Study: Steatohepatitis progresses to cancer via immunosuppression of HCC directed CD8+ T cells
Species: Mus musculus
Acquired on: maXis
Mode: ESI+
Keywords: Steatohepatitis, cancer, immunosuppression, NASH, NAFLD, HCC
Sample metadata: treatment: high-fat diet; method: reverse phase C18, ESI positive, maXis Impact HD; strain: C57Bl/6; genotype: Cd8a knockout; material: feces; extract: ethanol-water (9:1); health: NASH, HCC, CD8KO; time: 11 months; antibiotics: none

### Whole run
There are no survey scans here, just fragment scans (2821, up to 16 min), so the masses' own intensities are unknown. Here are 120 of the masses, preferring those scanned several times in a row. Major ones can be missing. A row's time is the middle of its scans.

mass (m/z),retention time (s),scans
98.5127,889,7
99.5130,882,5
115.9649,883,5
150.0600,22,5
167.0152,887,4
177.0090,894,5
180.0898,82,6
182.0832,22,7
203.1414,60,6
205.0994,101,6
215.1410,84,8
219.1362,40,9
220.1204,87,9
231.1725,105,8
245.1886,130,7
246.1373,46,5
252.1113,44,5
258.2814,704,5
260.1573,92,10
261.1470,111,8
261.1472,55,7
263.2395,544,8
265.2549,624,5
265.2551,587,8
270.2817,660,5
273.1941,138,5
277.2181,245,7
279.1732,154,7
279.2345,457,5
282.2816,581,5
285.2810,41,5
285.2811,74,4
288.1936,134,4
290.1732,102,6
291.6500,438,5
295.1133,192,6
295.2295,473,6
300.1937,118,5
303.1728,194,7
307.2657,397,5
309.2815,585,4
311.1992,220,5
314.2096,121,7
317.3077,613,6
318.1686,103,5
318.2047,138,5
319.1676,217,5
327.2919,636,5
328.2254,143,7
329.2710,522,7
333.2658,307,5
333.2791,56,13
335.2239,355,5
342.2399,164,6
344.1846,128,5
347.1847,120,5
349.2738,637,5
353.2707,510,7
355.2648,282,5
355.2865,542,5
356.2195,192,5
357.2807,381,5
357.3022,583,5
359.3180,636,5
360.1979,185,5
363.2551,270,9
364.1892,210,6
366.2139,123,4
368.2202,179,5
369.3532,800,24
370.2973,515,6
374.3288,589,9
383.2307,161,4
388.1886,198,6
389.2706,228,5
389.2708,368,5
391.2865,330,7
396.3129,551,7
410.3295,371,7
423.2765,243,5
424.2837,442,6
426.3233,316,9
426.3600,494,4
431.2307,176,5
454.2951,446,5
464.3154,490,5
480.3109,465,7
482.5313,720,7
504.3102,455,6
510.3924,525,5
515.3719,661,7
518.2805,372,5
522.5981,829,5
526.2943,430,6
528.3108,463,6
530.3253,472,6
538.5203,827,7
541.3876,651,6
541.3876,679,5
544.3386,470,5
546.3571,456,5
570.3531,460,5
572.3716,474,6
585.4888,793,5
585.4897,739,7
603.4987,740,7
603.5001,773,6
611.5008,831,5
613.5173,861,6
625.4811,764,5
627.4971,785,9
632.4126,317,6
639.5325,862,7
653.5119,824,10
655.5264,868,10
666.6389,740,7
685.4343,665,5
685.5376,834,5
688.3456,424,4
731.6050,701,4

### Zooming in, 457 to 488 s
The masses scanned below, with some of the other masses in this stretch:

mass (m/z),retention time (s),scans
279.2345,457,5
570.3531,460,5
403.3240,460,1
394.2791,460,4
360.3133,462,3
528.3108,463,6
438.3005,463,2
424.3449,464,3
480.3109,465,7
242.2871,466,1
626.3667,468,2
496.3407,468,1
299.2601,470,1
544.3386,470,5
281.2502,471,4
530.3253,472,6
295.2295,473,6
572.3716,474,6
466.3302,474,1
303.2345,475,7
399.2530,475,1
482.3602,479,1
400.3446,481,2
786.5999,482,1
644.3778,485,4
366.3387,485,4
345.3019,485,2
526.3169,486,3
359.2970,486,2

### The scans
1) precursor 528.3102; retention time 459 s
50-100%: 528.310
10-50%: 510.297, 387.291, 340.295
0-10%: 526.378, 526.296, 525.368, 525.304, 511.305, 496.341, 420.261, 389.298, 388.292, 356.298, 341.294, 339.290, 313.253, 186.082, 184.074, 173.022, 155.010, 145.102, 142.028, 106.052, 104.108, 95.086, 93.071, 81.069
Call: Ion formula C27H47NO7P+; adduct and structure open. Confidence 0.99.
Annotated peaks: 528.310 C27H47NO7P+ precursor; 510.297 C27H45NO6P+; 387.291 C25H39O3+; 356.298 C24H38NO+; 339.290 C21H39O3+; 313.253 C22H33O+; 184.074 C5H15NO4P+; 173.022 C3H10O6P+; 155.010 C3H8O5P+; 145.102 C11H13+; 106.052 C3H8NO3+; 104.108 C5H14NO+; 95.086 C7H11+; 93.071 C7H9+; 81.069 C6H9+

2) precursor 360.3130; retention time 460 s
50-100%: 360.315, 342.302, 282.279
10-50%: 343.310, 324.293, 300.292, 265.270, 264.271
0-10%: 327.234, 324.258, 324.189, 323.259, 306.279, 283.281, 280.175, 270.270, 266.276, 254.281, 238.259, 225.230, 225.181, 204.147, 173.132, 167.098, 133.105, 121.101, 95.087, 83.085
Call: A weak lead: Cer 20:0;O3, C20H41NO4, [M+H]+. Confidence 0.62.
Annotated peaks: 360.315 C20H42NO4+ precursor; 342.302 C20H40NO3+; 324.293 C20H38NO2+; 306.279 C20H36NO+; 300.292 C18H38NO2+; 282.279 C18H36NO+; 264.271 C18H34N+; 173.132 C13H17+; 121.101 C9H13+; 95.087 C7H11+; 83.085 C6H11+

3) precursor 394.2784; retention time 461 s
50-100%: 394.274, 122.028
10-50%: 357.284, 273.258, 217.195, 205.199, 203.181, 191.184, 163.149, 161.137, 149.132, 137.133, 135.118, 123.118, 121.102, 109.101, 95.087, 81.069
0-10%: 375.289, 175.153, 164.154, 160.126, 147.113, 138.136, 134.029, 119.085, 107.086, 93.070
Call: Fragments with one fitting formula: 95.087 C7H11+. Ranked ion formulas (unconfirmed): C23H40NO2S+ 0.48; C21H41NNaO2S+ 0.08. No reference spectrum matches.

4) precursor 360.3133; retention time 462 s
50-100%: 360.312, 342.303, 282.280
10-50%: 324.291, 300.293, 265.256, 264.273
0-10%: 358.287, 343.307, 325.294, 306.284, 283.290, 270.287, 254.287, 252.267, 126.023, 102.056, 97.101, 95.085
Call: C20H41NO4, [M+H]+: Cer 20:0;O3 or an isomer (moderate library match).
Annotated peaks: 360.312 C20H42NO4+ precursor; 342.303 C20H40NO3+; 324.291 C20H38NO2+; 306.284 C20H36NO+; 300.293 C18H38NO2+; 282.280 C18H36NO+; 265.256 C18H33O+; 264.273 C18H34N+; 254.287 C17H36N+; 252.267 C17H34N+; 102.056 C4H8NO2+; 97.101 C7H13+; 95.085 C7H11+

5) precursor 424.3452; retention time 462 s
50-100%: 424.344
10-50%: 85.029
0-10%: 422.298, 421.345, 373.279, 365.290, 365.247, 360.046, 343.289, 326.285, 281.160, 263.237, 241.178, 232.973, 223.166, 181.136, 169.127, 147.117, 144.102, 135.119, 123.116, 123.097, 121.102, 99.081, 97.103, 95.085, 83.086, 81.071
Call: Ion formula C25H46NO4+; adduct and structure open. Confidence 0.94.
Annotated peaks: 424.344 C25H46NO4+ precursor; 326.285 C23H36N+; 263.237 C18H31O+; 147.117 C11H15+; 144.102 C7H14NO2+; 135.119 C10H15+; 123.116 C9H15+; 121.102 C9H13+; 99.081 C6H11O+; 97.103 C7H13+; 95.085 C7H11+; 85.029 C4H5O2+; 83.086 C6H11+; 81.071 C6H9+

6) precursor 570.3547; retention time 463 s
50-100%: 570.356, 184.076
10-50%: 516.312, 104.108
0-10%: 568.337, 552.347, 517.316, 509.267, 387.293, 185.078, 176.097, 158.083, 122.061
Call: Lipid: LPC 22:5 (C30H52NO7P, [M+H]+).
Annotated peaks: 570.356 C30H53NO7P+ precursor; 552.347 C30H51NO6P+; 516.312 C26H47NO7P+; 387.293 C25H39O3+; 158.083 C7H12NO3+; 122.061 C7H8NO+; 104.108 C5H14NO+

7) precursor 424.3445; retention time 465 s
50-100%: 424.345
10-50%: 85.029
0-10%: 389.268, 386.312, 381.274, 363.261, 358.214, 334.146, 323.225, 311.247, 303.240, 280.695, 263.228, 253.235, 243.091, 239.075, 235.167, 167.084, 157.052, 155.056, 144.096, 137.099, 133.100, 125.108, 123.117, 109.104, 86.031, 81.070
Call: Ion formula C25H46NO4+; adduct and structure open. Confidence 0.94. Likely class: Fatty Acyls.
Annotated peaks: 424.345 C25H46NO4+ precursor; 323.225 C19H31O4+; 157.052 C7H9O4+; 133.100 C10H13+; 123.117 C9H15+; 85.029 C4H5O2+; 81.070 C6H9+

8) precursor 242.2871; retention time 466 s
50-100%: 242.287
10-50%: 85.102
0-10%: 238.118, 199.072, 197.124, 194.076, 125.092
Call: Ion formula probably C16H36N+. Confidence 0.85.
Annotated peaks: 242.287 C16H36N+ precursor; 85.102 C6H13+

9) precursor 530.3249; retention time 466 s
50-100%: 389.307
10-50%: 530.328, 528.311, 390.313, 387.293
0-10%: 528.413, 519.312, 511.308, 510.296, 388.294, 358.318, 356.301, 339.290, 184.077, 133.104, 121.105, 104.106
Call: Ion formula C27H49NO7P+; adduct and structure open. Confidence 0.98. Likely class: Glycerophospholipids.
Annotated peaks: 530.328 C27H49NO7P+ precursor; 389.307 C25H41O3+; 387.293 C25H39O3+; 356.301 C24H38NO+; 339.290 C21H39O3+; 184.077 C12H10NO+; 104.106 C5H14NO+

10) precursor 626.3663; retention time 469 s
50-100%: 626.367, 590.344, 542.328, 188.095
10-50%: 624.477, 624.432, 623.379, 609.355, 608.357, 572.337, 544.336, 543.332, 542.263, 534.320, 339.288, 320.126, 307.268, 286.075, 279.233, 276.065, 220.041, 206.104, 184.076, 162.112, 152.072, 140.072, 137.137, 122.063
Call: Formula C36H44FN7O2 ([M+H]+), rings plus double bonds: 18. No structure assigned.
Annotated peaks: 626.367 C36H45FN7O2+ precursor; 608.357 C36H43FN7O+; 590.344 C36H41FN7+; 572.337 C34H43FN5O2+; 152.072 C8H10NO2+; 140.072 C7H10NO2+; 122.063 C4H9FNO2+

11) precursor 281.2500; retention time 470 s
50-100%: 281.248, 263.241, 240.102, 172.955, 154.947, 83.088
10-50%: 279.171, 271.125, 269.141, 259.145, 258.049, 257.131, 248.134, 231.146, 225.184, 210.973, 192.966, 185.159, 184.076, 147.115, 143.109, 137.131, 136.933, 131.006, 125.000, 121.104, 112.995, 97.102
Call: Losses from the precursor: H2O to 263.241. Fragments with one fitting formula: 143.109 C8H15O2+, 121.104 C9H13+, 97.102 C7H13+, 83.088 C6H11+. Formula: undetermined. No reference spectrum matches.

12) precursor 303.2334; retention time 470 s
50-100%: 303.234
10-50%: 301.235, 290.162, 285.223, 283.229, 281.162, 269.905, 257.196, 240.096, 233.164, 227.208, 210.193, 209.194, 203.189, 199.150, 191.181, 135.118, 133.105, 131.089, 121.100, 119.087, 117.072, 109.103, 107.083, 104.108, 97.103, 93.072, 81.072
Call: Ion formula probably C20H31O2+.

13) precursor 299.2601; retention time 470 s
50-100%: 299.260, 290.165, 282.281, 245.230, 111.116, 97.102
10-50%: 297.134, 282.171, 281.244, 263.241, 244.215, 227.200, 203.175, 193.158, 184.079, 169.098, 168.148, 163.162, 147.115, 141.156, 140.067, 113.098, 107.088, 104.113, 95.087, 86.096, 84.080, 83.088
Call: Losses from the precursor: 2 H2O to 263.241, 3 H2O to 245.230. Fragments with one fitting formula: 111.116 C8H15+, 97.102 C7H13+, 95.087 C7H11+, 86.096 C5H12N+, 84.080 C5H10N+. Often a marker: 86.096 (leucine or isoleucine immonium), 84.080 (lysine or pipecolate immonium); isomers are possible. Formula: undetermined. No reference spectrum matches.

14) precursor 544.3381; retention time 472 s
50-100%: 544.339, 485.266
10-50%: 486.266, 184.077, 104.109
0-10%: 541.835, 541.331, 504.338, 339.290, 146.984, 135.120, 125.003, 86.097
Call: Ion formula C26H52NNaO7P+; adduct and structure open. Confidence 1.00.
Annotated peaks: 544.339 C26H52NNaO7P+ precursor; 486.266 C22H42NNaO7P+; 485.266 C23H43NaO7P+; 184.077 C12H10NO+; 104.109 C5H14NO+; 86.097 C5H12N+

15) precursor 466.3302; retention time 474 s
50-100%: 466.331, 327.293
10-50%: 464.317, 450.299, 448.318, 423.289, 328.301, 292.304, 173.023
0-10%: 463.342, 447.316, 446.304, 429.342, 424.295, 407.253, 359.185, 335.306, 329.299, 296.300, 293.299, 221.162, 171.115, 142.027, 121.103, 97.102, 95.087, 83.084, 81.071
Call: Likely the lipid LPE O-18:1 (C23H48NO6P, [M+H]+). Confidence 0.77.
Annotated peaks: 466.331 C23H49NO6P+ precursor; 450.299 C22H45NO6P+; 448.318 C23H47NO5P+; 423.289 C21H44O6P+; 327.293 C20H39O3+; 292.304 C20H38N+; 142.027 C2H9NO4P+; 121.103 C9H13+; 97.102 C7H13+; 95.087 C7H11+; 83.084 C6H11+; 81.071 C6H9+

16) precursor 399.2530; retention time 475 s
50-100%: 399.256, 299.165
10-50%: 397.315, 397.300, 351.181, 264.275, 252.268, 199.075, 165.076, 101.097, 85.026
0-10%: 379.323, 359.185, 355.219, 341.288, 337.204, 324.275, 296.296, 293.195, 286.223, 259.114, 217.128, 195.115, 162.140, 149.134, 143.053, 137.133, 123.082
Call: Tentatively Tri(butoxyethyl)phosphate, CCCCOCCOP(=O)(OCCOCCCC)OCCOCCCC (C18H39O7P, [M+H]+). Confidence 0.58.
Ranked candidates for C18H39O7P [M+H]+: Tri(butoxyethyl)phosphate, CCCCOCCOP(=O)(OCCOCCCC)OCCOCCCC (73%); tris[1-(2-methylpropoxy)ethyl] phosphate, CC(C)COC(C)OP(=O)(OC(C)OCC(C)C)OC(C)OCC(C)C (4%); other (23%)
Annotated peaks: 399.256 C18H40O7P+ precursor; 299.165 C12H28O6P+; 195.115 C8H20O3P+; 149.134 C11H17+; 137.133 C10H17+; 123.082 C8H11O+; 101.097 C6H13O+

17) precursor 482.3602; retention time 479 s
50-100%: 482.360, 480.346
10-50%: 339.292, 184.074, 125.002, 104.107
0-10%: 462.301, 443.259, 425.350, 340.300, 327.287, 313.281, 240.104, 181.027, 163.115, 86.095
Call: Ion formula C24H53NO6P+; adduct and structure open. Confidence 0.98.
Annotated peaks: 482.360 C24H53NO6P+ precursor; 339.292 C21H39O3+; 181.027 C5H10O5P+; 125.002 C2H6O4P+; 104.107 C5H14NO+; 86.095 C5H12N+

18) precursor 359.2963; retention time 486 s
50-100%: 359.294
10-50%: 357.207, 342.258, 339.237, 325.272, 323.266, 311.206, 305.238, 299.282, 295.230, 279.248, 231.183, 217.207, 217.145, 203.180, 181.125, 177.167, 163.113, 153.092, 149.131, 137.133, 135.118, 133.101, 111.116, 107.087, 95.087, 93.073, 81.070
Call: Ion formula probably C24H39O2+.

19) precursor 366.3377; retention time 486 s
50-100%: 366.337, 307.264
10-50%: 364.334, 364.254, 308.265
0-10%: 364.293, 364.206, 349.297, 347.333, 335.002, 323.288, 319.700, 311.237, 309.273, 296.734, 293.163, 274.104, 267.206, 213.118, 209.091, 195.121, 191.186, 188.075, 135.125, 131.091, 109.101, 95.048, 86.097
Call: Ion formula probably C23H44NO2+. A better scan would help confirm this. Confidence 0.70.
Annotated peaks: 366.337 C23H44NO2+ precursor; 307.264 C20H35O2+; 109.101 C8H13+; 95.048 C6H7O+; 86.097 C5H12N+

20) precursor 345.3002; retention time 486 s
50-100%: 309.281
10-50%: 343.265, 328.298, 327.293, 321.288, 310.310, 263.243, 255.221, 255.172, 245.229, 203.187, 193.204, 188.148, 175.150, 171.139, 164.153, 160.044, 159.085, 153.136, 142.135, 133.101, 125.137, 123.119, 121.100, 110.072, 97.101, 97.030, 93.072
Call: Ion formula probably C20H41O4+.

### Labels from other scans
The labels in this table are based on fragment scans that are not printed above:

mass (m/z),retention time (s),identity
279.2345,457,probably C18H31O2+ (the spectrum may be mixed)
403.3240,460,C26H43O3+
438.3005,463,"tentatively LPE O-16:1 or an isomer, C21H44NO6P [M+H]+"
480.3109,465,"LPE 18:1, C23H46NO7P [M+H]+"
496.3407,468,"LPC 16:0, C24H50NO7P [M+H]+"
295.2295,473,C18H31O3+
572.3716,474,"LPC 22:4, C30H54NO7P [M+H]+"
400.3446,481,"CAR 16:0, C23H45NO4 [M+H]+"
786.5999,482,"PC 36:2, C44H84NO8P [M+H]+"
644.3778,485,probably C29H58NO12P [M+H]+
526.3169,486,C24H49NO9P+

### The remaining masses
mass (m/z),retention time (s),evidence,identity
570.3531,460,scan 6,"LPC 22:5, C30H52NO7P [M+H]+"
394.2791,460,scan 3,unassigned
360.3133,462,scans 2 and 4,"tentatively Cer 20:0;O3, C20H41NO4 [M+H]+"
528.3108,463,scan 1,C27H47NO7P+
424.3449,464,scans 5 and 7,C25H46NO4+
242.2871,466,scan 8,tentatively C16H36N+
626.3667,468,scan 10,probably C36H44FN7O2 [M+H]+
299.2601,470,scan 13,unassigned
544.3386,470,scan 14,C26H52NNaO7P+
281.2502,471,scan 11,unassigned
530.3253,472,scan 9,C27H49NO7P+
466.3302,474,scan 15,"likely LPE O-18:1, C23H48NO6P [M+H]+"
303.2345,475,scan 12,tentatively C20H31O2+
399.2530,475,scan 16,"tentatively Tri(butoxyethyl)phosphate, C18H39O7P [M+H]+, usually a lab contaminant"
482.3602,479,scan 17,C24H53NO6P+
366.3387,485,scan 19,tentatively C23H44NO2+
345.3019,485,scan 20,tentatively C20H41O4+
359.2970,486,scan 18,tentatively C24H39O2+